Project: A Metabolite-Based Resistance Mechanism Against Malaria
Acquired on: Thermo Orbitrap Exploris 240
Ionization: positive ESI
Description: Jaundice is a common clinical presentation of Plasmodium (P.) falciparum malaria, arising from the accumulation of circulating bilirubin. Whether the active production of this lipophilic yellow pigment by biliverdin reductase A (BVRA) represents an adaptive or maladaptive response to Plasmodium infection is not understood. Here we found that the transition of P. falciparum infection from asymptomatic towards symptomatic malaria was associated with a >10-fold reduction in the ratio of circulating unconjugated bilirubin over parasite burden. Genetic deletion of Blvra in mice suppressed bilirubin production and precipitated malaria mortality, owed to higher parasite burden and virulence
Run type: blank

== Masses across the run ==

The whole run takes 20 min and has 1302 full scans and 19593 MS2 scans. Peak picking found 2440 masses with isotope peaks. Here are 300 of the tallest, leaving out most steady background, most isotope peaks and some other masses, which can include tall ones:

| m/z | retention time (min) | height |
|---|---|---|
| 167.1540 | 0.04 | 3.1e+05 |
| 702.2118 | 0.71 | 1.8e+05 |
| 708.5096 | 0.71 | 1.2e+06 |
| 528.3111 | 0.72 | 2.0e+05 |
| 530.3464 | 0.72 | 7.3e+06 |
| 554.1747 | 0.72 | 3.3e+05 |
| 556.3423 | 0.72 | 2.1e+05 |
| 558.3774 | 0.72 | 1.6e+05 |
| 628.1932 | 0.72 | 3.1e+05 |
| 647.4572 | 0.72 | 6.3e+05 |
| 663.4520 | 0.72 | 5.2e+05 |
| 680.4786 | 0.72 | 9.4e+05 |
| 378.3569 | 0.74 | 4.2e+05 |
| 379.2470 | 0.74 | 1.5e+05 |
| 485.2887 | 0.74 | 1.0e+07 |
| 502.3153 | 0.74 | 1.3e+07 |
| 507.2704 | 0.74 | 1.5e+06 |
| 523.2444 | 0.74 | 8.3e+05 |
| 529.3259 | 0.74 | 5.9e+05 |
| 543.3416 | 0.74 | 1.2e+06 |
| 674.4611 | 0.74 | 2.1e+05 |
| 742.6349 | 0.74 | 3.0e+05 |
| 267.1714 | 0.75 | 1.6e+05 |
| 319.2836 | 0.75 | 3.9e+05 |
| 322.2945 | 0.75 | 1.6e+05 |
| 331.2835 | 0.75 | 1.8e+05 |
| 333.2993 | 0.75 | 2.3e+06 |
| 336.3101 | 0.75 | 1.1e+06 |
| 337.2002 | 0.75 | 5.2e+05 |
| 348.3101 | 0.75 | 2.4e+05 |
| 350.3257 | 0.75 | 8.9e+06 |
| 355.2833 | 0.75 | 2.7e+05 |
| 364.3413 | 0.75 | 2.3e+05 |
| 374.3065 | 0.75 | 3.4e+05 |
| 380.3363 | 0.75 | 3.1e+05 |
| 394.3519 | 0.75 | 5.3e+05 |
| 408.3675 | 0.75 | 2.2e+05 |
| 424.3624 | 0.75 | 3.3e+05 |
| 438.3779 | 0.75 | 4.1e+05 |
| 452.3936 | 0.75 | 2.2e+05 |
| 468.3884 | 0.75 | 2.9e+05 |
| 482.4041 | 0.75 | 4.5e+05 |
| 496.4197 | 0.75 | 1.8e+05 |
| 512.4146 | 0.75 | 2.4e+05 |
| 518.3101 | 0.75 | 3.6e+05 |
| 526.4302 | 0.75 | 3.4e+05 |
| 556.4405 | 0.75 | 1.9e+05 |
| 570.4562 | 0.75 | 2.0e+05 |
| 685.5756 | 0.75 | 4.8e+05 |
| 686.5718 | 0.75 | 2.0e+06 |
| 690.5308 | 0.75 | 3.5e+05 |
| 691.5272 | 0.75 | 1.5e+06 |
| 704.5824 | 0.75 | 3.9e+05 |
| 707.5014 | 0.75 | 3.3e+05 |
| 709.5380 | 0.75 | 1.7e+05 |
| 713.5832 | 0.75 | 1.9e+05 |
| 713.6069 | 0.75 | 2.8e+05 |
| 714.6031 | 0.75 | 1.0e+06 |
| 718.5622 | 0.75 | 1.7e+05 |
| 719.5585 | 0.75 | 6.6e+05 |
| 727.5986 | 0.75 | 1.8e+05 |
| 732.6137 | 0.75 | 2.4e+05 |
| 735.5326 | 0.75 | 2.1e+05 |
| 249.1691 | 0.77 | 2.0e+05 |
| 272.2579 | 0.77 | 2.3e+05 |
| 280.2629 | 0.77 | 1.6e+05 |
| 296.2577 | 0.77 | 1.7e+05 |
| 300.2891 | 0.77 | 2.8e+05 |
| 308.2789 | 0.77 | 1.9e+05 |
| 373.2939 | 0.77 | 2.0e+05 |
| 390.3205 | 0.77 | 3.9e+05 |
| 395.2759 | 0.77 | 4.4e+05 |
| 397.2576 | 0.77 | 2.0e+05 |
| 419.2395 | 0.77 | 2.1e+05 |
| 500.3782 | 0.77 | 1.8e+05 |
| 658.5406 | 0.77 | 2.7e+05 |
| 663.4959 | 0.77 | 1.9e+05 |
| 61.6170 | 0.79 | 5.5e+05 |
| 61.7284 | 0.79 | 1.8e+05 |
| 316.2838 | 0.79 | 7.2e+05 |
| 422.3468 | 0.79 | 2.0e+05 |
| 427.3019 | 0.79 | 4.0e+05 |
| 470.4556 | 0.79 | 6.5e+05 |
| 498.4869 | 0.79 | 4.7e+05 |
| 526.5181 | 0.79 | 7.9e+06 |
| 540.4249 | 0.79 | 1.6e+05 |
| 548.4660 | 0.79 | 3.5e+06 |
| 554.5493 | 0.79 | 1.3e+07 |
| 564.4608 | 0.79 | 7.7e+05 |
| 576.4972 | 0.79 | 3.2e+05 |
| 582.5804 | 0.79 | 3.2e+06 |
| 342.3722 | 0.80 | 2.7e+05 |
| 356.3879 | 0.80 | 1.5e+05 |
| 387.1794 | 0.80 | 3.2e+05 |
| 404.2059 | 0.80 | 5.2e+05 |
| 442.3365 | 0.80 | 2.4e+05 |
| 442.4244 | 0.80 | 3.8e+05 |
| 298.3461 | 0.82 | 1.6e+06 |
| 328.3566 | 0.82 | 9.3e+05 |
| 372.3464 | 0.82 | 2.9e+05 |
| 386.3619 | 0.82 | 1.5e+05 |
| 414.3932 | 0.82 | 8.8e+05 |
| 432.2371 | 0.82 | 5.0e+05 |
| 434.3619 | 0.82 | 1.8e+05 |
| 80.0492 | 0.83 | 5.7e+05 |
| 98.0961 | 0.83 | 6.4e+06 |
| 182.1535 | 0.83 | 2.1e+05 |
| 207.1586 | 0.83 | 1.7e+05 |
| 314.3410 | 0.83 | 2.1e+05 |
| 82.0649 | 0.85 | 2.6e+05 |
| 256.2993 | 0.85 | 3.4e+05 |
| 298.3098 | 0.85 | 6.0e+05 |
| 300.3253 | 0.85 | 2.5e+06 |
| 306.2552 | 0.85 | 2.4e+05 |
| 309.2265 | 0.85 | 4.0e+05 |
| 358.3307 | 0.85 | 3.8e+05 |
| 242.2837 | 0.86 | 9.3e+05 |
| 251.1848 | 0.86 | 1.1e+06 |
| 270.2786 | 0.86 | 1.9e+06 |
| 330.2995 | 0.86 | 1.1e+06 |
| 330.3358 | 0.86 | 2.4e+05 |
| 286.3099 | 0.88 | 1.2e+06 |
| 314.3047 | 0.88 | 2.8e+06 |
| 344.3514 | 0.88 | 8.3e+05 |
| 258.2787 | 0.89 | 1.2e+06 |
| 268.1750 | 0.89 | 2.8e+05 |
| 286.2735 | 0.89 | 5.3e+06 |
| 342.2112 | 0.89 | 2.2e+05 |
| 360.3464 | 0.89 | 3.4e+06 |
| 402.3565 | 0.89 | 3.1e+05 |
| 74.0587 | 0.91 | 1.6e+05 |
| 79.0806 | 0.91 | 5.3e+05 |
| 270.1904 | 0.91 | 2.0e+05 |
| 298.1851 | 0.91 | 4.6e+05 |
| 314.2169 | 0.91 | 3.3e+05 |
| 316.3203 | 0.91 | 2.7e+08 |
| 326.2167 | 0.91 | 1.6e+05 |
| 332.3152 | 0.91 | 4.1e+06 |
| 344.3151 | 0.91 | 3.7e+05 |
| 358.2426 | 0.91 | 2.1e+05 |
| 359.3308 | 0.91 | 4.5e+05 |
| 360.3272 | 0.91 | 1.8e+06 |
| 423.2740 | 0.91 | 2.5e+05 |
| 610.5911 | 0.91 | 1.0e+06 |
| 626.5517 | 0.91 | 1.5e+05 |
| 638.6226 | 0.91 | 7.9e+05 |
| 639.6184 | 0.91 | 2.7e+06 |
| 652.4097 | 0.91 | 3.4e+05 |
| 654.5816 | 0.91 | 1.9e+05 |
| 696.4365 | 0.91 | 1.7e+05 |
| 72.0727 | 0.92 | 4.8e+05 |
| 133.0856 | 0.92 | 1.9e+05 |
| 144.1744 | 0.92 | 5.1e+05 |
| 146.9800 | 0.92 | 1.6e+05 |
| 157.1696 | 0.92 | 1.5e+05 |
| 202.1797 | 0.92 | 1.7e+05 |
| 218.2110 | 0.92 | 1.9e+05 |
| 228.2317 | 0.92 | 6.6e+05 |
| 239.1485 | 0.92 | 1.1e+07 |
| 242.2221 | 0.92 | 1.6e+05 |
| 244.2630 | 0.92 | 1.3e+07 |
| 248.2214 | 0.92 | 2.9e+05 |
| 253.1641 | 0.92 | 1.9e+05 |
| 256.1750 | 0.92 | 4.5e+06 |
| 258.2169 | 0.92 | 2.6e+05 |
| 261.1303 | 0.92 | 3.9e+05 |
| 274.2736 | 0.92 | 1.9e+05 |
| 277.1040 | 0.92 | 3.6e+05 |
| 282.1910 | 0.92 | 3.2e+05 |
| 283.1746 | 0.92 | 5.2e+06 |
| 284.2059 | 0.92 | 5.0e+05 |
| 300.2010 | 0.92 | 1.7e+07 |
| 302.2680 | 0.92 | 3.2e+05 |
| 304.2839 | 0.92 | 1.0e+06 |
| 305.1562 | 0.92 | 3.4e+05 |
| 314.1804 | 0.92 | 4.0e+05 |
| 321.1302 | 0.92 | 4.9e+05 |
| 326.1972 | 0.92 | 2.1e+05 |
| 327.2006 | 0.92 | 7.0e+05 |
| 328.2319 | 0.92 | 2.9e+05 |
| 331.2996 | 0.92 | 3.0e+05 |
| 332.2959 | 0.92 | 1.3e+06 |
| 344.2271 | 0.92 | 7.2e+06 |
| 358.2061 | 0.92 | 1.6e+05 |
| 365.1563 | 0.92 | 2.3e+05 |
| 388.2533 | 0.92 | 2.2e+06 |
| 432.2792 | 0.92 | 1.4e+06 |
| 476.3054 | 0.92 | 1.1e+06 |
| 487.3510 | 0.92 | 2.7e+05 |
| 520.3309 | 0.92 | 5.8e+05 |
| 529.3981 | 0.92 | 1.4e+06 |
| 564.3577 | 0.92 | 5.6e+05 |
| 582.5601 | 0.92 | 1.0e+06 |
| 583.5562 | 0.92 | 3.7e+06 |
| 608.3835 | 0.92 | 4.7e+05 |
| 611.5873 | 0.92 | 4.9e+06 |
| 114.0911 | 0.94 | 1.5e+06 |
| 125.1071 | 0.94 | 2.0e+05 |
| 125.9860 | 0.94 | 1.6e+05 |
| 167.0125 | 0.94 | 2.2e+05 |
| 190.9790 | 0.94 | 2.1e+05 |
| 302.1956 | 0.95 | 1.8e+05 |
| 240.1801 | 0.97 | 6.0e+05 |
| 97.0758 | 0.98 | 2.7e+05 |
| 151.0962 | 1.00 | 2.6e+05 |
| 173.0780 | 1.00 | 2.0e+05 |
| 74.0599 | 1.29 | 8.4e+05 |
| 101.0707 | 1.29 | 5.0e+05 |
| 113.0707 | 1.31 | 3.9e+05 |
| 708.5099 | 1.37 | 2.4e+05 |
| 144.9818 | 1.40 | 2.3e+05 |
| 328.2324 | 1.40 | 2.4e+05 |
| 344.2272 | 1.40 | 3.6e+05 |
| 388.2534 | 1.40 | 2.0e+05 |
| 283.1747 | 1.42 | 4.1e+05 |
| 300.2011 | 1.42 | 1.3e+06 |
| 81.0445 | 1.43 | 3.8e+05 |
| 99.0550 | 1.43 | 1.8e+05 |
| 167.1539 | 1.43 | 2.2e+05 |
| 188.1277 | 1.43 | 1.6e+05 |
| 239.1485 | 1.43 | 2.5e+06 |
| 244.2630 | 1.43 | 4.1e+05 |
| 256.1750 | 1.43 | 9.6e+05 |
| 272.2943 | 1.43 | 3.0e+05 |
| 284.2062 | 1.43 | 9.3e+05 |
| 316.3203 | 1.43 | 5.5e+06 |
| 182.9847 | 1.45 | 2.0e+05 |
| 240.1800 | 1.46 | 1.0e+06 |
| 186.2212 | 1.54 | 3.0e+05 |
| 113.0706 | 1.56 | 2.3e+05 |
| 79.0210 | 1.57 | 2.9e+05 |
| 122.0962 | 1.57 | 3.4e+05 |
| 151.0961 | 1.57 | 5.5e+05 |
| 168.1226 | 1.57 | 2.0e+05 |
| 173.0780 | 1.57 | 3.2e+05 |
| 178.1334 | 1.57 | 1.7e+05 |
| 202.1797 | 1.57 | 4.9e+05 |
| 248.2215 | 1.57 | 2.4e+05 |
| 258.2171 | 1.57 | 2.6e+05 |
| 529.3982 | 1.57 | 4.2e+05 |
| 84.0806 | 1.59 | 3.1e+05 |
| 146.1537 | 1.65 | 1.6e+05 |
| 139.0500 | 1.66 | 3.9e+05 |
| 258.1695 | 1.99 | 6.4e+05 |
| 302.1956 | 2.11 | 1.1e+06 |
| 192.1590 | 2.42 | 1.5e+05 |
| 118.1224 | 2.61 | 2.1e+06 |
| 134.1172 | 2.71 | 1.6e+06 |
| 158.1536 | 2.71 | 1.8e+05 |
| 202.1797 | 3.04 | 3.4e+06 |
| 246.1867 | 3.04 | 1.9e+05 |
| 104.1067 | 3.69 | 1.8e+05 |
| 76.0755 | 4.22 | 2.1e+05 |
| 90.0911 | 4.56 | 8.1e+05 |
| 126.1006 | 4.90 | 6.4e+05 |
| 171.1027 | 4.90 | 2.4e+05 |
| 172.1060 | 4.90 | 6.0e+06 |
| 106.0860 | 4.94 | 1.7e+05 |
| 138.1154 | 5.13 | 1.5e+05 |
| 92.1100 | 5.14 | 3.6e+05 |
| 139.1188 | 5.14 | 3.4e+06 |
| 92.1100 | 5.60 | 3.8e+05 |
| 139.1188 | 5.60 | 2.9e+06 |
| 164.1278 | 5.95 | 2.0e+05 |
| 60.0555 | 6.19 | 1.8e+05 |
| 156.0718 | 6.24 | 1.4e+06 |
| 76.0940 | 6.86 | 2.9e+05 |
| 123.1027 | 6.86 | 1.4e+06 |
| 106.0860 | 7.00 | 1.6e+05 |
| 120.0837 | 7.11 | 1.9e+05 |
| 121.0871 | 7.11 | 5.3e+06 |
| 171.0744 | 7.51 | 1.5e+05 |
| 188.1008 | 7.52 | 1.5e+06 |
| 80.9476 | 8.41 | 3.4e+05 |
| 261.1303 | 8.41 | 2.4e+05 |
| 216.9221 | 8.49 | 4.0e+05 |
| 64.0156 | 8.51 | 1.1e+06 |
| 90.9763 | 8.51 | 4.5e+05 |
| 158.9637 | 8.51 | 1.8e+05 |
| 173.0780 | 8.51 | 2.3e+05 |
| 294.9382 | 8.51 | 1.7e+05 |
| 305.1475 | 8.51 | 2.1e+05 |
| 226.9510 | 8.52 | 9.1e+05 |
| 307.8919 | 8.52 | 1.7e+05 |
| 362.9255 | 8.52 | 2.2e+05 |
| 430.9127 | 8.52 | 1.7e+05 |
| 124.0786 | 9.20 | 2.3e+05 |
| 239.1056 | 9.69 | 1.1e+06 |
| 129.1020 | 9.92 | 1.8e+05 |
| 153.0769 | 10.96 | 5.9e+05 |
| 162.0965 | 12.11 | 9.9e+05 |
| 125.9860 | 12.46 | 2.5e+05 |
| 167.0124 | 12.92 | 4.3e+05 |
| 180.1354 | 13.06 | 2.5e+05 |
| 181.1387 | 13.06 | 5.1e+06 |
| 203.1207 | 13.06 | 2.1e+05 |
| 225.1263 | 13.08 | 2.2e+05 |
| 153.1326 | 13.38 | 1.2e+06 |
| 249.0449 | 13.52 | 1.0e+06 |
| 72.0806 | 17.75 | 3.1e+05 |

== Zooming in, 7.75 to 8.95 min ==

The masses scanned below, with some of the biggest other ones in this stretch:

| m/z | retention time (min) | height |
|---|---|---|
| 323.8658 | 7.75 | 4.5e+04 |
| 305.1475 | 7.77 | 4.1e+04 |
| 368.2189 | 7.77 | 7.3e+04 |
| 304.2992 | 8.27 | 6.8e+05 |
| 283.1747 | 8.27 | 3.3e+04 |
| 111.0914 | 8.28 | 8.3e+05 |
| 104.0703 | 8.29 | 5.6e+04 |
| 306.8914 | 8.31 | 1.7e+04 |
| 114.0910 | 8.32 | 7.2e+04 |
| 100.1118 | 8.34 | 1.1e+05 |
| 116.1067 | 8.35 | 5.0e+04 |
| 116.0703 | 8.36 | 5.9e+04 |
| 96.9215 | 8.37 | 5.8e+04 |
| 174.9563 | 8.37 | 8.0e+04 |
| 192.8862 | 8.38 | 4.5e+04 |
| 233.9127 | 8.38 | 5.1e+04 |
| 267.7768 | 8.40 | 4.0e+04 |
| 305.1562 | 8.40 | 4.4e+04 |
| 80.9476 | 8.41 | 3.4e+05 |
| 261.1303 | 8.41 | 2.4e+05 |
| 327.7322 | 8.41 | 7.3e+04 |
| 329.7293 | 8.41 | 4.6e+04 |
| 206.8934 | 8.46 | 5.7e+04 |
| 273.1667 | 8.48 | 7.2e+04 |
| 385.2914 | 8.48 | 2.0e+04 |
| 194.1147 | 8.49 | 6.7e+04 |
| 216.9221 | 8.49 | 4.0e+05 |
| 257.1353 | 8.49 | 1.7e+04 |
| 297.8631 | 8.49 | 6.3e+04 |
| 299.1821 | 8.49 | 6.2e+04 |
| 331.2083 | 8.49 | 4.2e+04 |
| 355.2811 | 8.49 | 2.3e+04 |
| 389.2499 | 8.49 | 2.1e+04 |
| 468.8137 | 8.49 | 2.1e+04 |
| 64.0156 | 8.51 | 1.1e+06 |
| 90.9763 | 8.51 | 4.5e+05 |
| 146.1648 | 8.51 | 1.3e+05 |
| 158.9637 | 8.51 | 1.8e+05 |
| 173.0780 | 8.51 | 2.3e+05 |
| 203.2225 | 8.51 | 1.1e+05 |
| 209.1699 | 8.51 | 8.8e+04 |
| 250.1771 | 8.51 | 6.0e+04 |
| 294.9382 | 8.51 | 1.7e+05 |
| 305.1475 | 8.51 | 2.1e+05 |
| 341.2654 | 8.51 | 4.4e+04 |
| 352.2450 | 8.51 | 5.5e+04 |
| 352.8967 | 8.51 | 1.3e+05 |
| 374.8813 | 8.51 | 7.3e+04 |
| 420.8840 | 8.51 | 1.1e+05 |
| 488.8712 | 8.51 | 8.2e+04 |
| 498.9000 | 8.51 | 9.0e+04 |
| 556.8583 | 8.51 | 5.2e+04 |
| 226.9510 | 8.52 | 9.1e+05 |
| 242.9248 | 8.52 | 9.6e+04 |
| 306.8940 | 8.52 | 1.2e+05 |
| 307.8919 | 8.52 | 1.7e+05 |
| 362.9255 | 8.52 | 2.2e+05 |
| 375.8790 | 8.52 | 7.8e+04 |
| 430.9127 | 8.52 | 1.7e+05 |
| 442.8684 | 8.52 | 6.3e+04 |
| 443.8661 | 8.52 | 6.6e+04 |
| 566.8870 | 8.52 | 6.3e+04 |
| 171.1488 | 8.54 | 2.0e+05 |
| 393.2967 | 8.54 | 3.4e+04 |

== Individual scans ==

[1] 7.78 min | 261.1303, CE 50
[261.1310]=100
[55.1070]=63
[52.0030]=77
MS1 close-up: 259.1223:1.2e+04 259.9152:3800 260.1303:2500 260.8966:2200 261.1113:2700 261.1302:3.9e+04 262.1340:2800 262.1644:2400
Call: Composition C10H22NaO6+; not identified further. This ion alone may not settle the call. Much of the strong signal is not assigned to this ion.

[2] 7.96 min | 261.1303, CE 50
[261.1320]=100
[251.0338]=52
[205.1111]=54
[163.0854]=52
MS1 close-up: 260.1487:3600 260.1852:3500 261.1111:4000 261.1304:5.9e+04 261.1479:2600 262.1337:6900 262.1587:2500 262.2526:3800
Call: Composition C10H22NaO6+; not identified further. This ion alone may not settle the call. Much of the strong signal is not assigned to this ion.

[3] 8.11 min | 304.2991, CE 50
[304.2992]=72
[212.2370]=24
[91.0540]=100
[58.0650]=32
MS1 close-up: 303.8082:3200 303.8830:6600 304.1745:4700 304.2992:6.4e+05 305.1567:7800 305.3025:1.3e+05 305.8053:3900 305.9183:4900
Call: [M]+ of C21H38N: Benzododecinium, CCCCCCCCCCCC[N+](C)(C)Cc1ccccc1, or an isomer much like it.
Peaks:
- 58.0650 = C3H8N+
- 91.0540 = C7H7+
- 212.2370 = C14H30N+ (C7H8 lost)
- 304.2992 = C21H38N+ precursor

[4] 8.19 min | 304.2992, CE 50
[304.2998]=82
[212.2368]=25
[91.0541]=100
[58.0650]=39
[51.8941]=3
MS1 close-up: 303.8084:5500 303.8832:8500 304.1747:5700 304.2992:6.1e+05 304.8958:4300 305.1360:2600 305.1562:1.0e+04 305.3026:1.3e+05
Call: [M]+ of C21H38N: Benzododecinium, CCCCCCCCCCCC[N+](C)(C)Cc1ccccc1, or an isomer much like it.
Peaks:
- 58.0650 = C3H8N+
- 91.0541 = C7H7+
- 212.2368 = C14H30N+ (C7H8 lost)
- 304.2998 = C21H38N+ precursor

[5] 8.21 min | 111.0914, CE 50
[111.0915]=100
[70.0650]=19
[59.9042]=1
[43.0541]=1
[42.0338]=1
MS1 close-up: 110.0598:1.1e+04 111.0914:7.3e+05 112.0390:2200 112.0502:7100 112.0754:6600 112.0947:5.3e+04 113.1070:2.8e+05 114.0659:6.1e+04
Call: Composition C6H11N2+; not identified further.
Peaks:
- 42.0338 = C2H4N+ (C4H7N lost)
- 43.0541 = C3H7+ (C3H4N2 lost)
- 70.0650 = C4H8N+ (C2H3N lost)
- 111.0915 = C6H11N2+ precursor

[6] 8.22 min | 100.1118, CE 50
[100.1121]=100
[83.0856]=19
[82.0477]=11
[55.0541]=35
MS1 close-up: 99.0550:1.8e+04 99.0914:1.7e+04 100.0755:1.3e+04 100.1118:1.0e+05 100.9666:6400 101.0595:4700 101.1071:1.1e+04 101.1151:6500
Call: Composition C6H14N+; not identified further.
Peaks:
- 55.0541 = C4H7+ (C2H7N lost)
- 83.0856 = C6H11+ (NH3 lost)
- 100.1121 = C6H14N+ precursor

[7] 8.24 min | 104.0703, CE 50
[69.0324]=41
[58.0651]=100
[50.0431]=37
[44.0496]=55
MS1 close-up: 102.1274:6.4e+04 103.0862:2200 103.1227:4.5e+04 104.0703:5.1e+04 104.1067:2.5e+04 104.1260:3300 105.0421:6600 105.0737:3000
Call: C4H10NO2+; most likely C4H9NO2 as [M+H]+. No structure assigned.
Ranked candidates for C4H9NO2 [M+H]+:
- 2-aminobutyric acid, CCC(N)C(=O)O (10%)
- Dimethylglycine, CN(C)CC(=O)O (6%)
- something else (84%)
Peaks:
- 44.0496 = C2H6N+ (C2H4O2 lost)
- 58.0651 = C3H8N+ (CH2O2 lost)

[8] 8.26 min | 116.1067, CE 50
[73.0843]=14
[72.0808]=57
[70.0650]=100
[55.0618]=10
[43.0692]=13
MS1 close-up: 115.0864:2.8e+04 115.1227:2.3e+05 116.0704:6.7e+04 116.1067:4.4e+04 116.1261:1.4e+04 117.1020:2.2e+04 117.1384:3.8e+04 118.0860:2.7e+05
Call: Composition C6H14NO+; not identified further.
Peaks:
- 70.0650 = C4H8N+ (C2H6O lost)
- 72.0808 = C4H10N+ (C2H4O lost)

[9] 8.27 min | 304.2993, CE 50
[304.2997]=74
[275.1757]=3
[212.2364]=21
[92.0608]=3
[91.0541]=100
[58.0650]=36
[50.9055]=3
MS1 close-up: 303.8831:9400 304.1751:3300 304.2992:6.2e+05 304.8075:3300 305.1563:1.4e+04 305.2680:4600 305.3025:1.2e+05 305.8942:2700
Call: [M]+ of C21H38N: Benzododecinium, CCCCCCCCCCCC[N+](C)(C)Cc1ccccc1, or an isomer much like it. Class: Benzene and substituted derivatives.
Peaks:
- 58.0650 = C3H8N+
- 91.0541 = C7H7+
- 212.2364 = C14H30N+ (C7H8 lost)
- 304.2997 = C21H38N+ precursor

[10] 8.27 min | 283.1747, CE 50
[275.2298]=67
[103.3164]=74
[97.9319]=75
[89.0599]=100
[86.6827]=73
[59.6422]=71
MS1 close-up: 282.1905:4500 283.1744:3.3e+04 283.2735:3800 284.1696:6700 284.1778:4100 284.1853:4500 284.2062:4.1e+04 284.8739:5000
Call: Tentative composition C12H27O7+. Much of the strong signal is not assigned to this ion.

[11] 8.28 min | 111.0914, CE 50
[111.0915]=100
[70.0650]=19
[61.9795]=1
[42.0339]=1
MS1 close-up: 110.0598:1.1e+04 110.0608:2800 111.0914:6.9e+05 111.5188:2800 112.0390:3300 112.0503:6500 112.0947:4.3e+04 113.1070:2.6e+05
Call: Composition C6H11N2+; not identified further.
Peaks:
- 42.0339 = C2H4N+ (C4H7N lost)
- 70.0650 = C4H8N+ (C2H3N lost)
- 111.0915 = C6H11N2+ precursor

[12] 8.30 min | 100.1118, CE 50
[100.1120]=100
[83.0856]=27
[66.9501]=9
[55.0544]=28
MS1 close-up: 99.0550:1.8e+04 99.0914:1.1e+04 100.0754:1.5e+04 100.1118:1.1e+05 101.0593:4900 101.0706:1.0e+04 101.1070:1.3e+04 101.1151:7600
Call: Composition C6H14N+; not identified further.
Peaks:
- 55.0544 = C4H7+ (C2H7N lost)
- 83.0856 = C6H11+ (NH3 lost)
- 100.1120 = C6H14N+ precursor

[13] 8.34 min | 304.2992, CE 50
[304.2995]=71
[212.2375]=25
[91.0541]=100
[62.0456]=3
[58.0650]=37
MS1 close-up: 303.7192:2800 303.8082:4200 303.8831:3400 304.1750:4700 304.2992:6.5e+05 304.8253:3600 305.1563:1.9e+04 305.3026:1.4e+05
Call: [M]+ of C21H38N: Benzododecinium, CCCCCCCCCCCC[N+](C)(C)Cc1ccccc1, or an isomer much like it.
Peaks:
- 58.0650 = C3H8N+
- 91.0541 = C7H7+
- 212.2375 = C14H30N+ (C7H8 lost)
- 304.2995 = C21H38N+ precursor

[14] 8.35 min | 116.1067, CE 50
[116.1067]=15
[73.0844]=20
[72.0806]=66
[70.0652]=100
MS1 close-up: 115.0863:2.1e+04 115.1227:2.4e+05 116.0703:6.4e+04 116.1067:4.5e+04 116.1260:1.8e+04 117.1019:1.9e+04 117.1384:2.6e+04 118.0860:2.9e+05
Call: Composition C6H14NO+; not identified further.
Peaks:
- 70.0652 = C4H8N+ (C2H6O lost)
- 72.0806 = C4H10N+ (C2H4O lost)
- 116.1067 = C6H14NO+ precursor

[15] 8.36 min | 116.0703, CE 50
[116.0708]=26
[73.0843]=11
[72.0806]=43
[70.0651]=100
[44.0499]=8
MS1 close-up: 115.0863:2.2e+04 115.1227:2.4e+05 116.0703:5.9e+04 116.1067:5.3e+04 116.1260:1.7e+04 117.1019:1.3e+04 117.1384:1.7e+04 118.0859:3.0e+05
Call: C5H9NO2, seen as [M+H]+; assigned to Proline, O=C(O)C1CCCN1.
Ranked candidates for C5H9NO2 [M+H]+:
- Proline, O=C(O)C1CCCN1 (95%)
- something else (5%)
Peaks:
- 44.0499 = C2H6N+ (C3H4O2 lost)
- 70.0651 = C4H8N+ pyrrolinium (proline/pyrrolidine immonium)
- 72.0806 = C4H10N+ (CO2 lost)
- 116.0708 = C5H10NO2+ precursor

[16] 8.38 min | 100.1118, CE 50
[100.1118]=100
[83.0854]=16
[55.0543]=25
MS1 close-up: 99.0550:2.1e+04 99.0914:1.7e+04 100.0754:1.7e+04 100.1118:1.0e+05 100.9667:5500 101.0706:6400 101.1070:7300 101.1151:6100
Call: Composition C6H14N+; not identified further.
Peaks:
- 55.0543 = C4H7+ (C2H7N lost)
- 83.0854 = C6H11+ (NH3 lost)
- 100.1118 = C6H14N+ precursor

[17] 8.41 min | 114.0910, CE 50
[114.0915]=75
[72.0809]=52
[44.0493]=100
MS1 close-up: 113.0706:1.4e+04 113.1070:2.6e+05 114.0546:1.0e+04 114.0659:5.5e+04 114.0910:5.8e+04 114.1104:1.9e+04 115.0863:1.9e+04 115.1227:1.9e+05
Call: Composition C6H12NO+; not identified further.
Peaks:
- 44.0493 = C2H6N+ (C4H6O lost)
- 72.0809 = C4H10N+ (C2H2O lost)
- 114.0915 = C6H12NO+ precursor

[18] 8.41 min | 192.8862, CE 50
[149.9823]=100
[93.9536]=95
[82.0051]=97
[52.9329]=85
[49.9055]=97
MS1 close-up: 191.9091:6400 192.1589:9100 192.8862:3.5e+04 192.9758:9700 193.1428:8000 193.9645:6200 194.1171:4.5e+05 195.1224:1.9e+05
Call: Reads as inorganic or metal-containing ion.

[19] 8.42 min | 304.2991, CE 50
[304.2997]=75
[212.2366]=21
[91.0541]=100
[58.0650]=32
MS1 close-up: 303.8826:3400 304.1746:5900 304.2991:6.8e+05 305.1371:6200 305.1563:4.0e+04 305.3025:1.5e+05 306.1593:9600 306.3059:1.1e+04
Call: [M]+ of C21H38N: Benzododecinium, CCCCCCCCCCCC[N+](C)(C)Cc1ccccc1, or an isomer much like it.
Peaks:
- 58.0650 = C3H8N+
- 91.0541 = C7H7+
- 212.2366 = C14H30N+ (C7H8 lost)
- 304.2997 = C21H38N+ precursor

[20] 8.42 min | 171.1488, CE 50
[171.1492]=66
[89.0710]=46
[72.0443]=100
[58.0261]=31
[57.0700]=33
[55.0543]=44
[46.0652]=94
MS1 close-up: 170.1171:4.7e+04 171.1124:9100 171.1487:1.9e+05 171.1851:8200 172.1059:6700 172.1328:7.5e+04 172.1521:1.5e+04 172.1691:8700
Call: C9H19N2O+; most likely C9H18N2O as [M+H]+. No structure assigned. Class: Organic carbonic acids and derivatives.
Ranked candidates for C9H18N2O [M+H]+:
- 3-Cyclohexyl-1,1-dimethylurea, CN(C)C(=O)NC1CCCCC1 (30%)
- something else (70%)
Peaks:
- 46.0652 = C2H8N+ (C7H11NO lost)
- 55.0543 = C4H7+ (C5H12N2O lost)
- 57.0700 = C4H9+ (C5H10N2O lost)
- 72.0443 = C3H6NO+ (C6H13N lost)
- 89.0710 = C3H9N2O+ (C6H10 lost)
- 171.1492 = C9H19N2O+ precursor

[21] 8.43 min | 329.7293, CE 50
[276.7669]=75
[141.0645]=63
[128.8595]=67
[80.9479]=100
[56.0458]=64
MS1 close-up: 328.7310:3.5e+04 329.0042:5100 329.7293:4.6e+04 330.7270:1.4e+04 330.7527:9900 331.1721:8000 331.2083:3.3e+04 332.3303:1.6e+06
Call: Reads as inorganic or metal-containing ion.

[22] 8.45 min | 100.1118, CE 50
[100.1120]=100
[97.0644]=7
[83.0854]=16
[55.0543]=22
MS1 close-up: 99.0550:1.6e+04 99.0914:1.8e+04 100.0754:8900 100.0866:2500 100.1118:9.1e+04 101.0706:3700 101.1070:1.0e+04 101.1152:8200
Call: Composition C6H14N+; not identified further.
Peaks:
- 55.0543 = C4H7+ (C2H7N lost)
- 83.0854 = C6H11+ (NH3 lost)
- 100.1120 = C6H14N+ precursor

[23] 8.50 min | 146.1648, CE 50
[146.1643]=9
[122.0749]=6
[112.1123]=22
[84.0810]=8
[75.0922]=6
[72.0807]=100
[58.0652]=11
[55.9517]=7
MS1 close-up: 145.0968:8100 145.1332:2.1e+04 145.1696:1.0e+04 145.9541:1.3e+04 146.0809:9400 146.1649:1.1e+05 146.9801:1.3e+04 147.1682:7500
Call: C7H20N3+; most likely C7H19N3 as [M+H]+. No structure assigned. Class: Organonitrogen compounds.
Peaks:
- 58.0652 = C3H8N+ (C4H12N2 lost)
- 72.0807 = C4H10N+ (C3H10N2 lost)
- 75.0922 = C3H11N2+ (C4H9N lost)
- 146.1643 = C7H20N3+ precursor

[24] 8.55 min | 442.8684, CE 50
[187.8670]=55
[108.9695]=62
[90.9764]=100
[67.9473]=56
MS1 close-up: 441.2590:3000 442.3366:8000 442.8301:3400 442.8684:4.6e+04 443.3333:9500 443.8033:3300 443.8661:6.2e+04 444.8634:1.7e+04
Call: Reads as inorganic or metal-containing ion.

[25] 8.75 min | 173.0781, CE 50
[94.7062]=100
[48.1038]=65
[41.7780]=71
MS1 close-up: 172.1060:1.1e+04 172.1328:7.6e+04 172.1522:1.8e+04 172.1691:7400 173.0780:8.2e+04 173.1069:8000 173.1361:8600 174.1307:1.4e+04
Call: Composition C6H14NaO4+; not identified further. This ion alone may not settle the call. Much of the strong signal is not assigned to this ion.

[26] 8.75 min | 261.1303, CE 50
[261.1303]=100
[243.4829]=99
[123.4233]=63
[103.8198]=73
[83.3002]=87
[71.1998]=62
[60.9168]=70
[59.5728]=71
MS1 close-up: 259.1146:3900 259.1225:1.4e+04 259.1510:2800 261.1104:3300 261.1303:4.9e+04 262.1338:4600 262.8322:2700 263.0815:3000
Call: Composition C10H22NaO6+; not identified further. This ion alone may not settle the call. Much of the strong signal is not assigned to this ion.

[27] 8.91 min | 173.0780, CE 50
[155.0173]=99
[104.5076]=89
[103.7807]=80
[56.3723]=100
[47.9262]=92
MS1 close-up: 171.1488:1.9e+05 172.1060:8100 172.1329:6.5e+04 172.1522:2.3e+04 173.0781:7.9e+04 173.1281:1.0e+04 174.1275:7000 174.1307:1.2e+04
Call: Composition C6H14NaO4+; not identified further. This ion alone may not settle the call. Much of the strong signal is not assigned to this ion.

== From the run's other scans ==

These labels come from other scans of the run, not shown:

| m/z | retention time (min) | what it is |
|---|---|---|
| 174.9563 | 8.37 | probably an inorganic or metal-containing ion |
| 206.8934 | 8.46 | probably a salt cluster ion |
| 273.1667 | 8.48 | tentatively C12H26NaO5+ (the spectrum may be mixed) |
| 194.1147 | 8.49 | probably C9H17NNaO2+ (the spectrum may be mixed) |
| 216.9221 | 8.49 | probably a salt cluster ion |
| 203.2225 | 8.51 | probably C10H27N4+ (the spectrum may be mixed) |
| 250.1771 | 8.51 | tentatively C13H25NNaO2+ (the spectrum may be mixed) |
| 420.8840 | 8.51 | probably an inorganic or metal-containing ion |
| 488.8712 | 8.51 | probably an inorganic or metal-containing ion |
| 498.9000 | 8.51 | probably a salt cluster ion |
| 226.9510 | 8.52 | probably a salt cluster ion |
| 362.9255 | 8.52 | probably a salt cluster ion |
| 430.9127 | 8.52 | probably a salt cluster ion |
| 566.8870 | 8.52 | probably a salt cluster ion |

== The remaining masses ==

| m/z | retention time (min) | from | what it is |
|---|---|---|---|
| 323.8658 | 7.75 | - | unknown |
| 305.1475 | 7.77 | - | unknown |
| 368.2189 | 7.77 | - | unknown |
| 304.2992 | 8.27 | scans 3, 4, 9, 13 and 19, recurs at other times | Benzododecinium or an isomer, C21H38N [M]+, usually a lab contaminant (perhaps background, or a peak's tail) |
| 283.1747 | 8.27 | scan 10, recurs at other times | tentatively C12H27O7+ (the spectrum may be mixed) (perhaps background, or a peak's tail) |
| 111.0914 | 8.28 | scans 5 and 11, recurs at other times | C6H11N2+ (perhaps background, or a peak's tail) |
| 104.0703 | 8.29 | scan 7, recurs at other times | probably C4H9NO2 [M+H]+ (perhaps background, or a peak's tail) |
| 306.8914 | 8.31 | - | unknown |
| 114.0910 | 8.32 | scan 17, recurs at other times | C6H12NO+ (perhaps background, or a peak's tail) |
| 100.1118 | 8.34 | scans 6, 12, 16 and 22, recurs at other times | C6H14N+ (perhaps background, or a peak's tail) |
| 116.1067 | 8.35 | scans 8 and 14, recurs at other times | C6H14NO+ (perhaps background, or a peak's tail) |
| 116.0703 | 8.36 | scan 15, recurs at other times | Proline, C5H9NO2 [M+H]+ (perhaps background, or a peak's tail) |
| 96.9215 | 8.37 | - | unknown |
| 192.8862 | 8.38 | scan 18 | probably an inorganic or metal-containing ion |
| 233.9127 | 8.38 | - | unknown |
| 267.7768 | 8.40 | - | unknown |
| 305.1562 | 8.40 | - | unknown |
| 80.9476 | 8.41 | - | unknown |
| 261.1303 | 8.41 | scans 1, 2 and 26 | probably C10H22NaO6+ (the spectrum may be mixed) |
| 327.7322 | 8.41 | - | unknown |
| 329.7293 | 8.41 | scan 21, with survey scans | probably an isotope peak of 327.7322 |
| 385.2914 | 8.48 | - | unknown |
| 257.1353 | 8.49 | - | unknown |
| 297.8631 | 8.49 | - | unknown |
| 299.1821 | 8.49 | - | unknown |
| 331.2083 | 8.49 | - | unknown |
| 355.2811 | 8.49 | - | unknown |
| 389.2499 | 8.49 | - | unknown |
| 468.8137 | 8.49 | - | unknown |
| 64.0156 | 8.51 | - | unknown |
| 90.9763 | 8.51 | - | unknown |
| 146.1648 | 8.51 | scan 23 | probably C7H19N3 [M+H]+ |
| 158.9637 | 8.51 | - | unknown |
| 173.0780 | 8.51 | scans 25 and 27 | probably C6H14NaO4+ (the spectrum may be mixed) |
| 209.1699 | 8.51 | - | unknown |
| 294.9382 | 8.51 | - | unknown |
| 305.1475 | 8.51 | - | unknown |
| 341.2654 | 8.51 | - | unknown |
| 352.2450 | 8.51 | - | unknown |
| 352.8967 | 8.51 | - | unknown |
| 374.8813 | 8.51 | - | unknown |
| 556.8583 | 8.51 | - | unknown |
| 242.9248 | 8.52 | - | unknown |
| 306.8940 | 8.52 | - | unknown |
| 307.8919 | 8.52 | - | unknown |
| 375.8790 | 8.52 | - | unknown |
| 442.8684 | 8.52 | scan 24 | probably an inorganic or metal-containing ion |
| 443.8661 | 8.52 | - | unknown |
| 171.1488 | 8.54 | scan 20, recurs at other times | probably C9H18N2O [M+H]+ (perhaps background, or a peak's tail) |
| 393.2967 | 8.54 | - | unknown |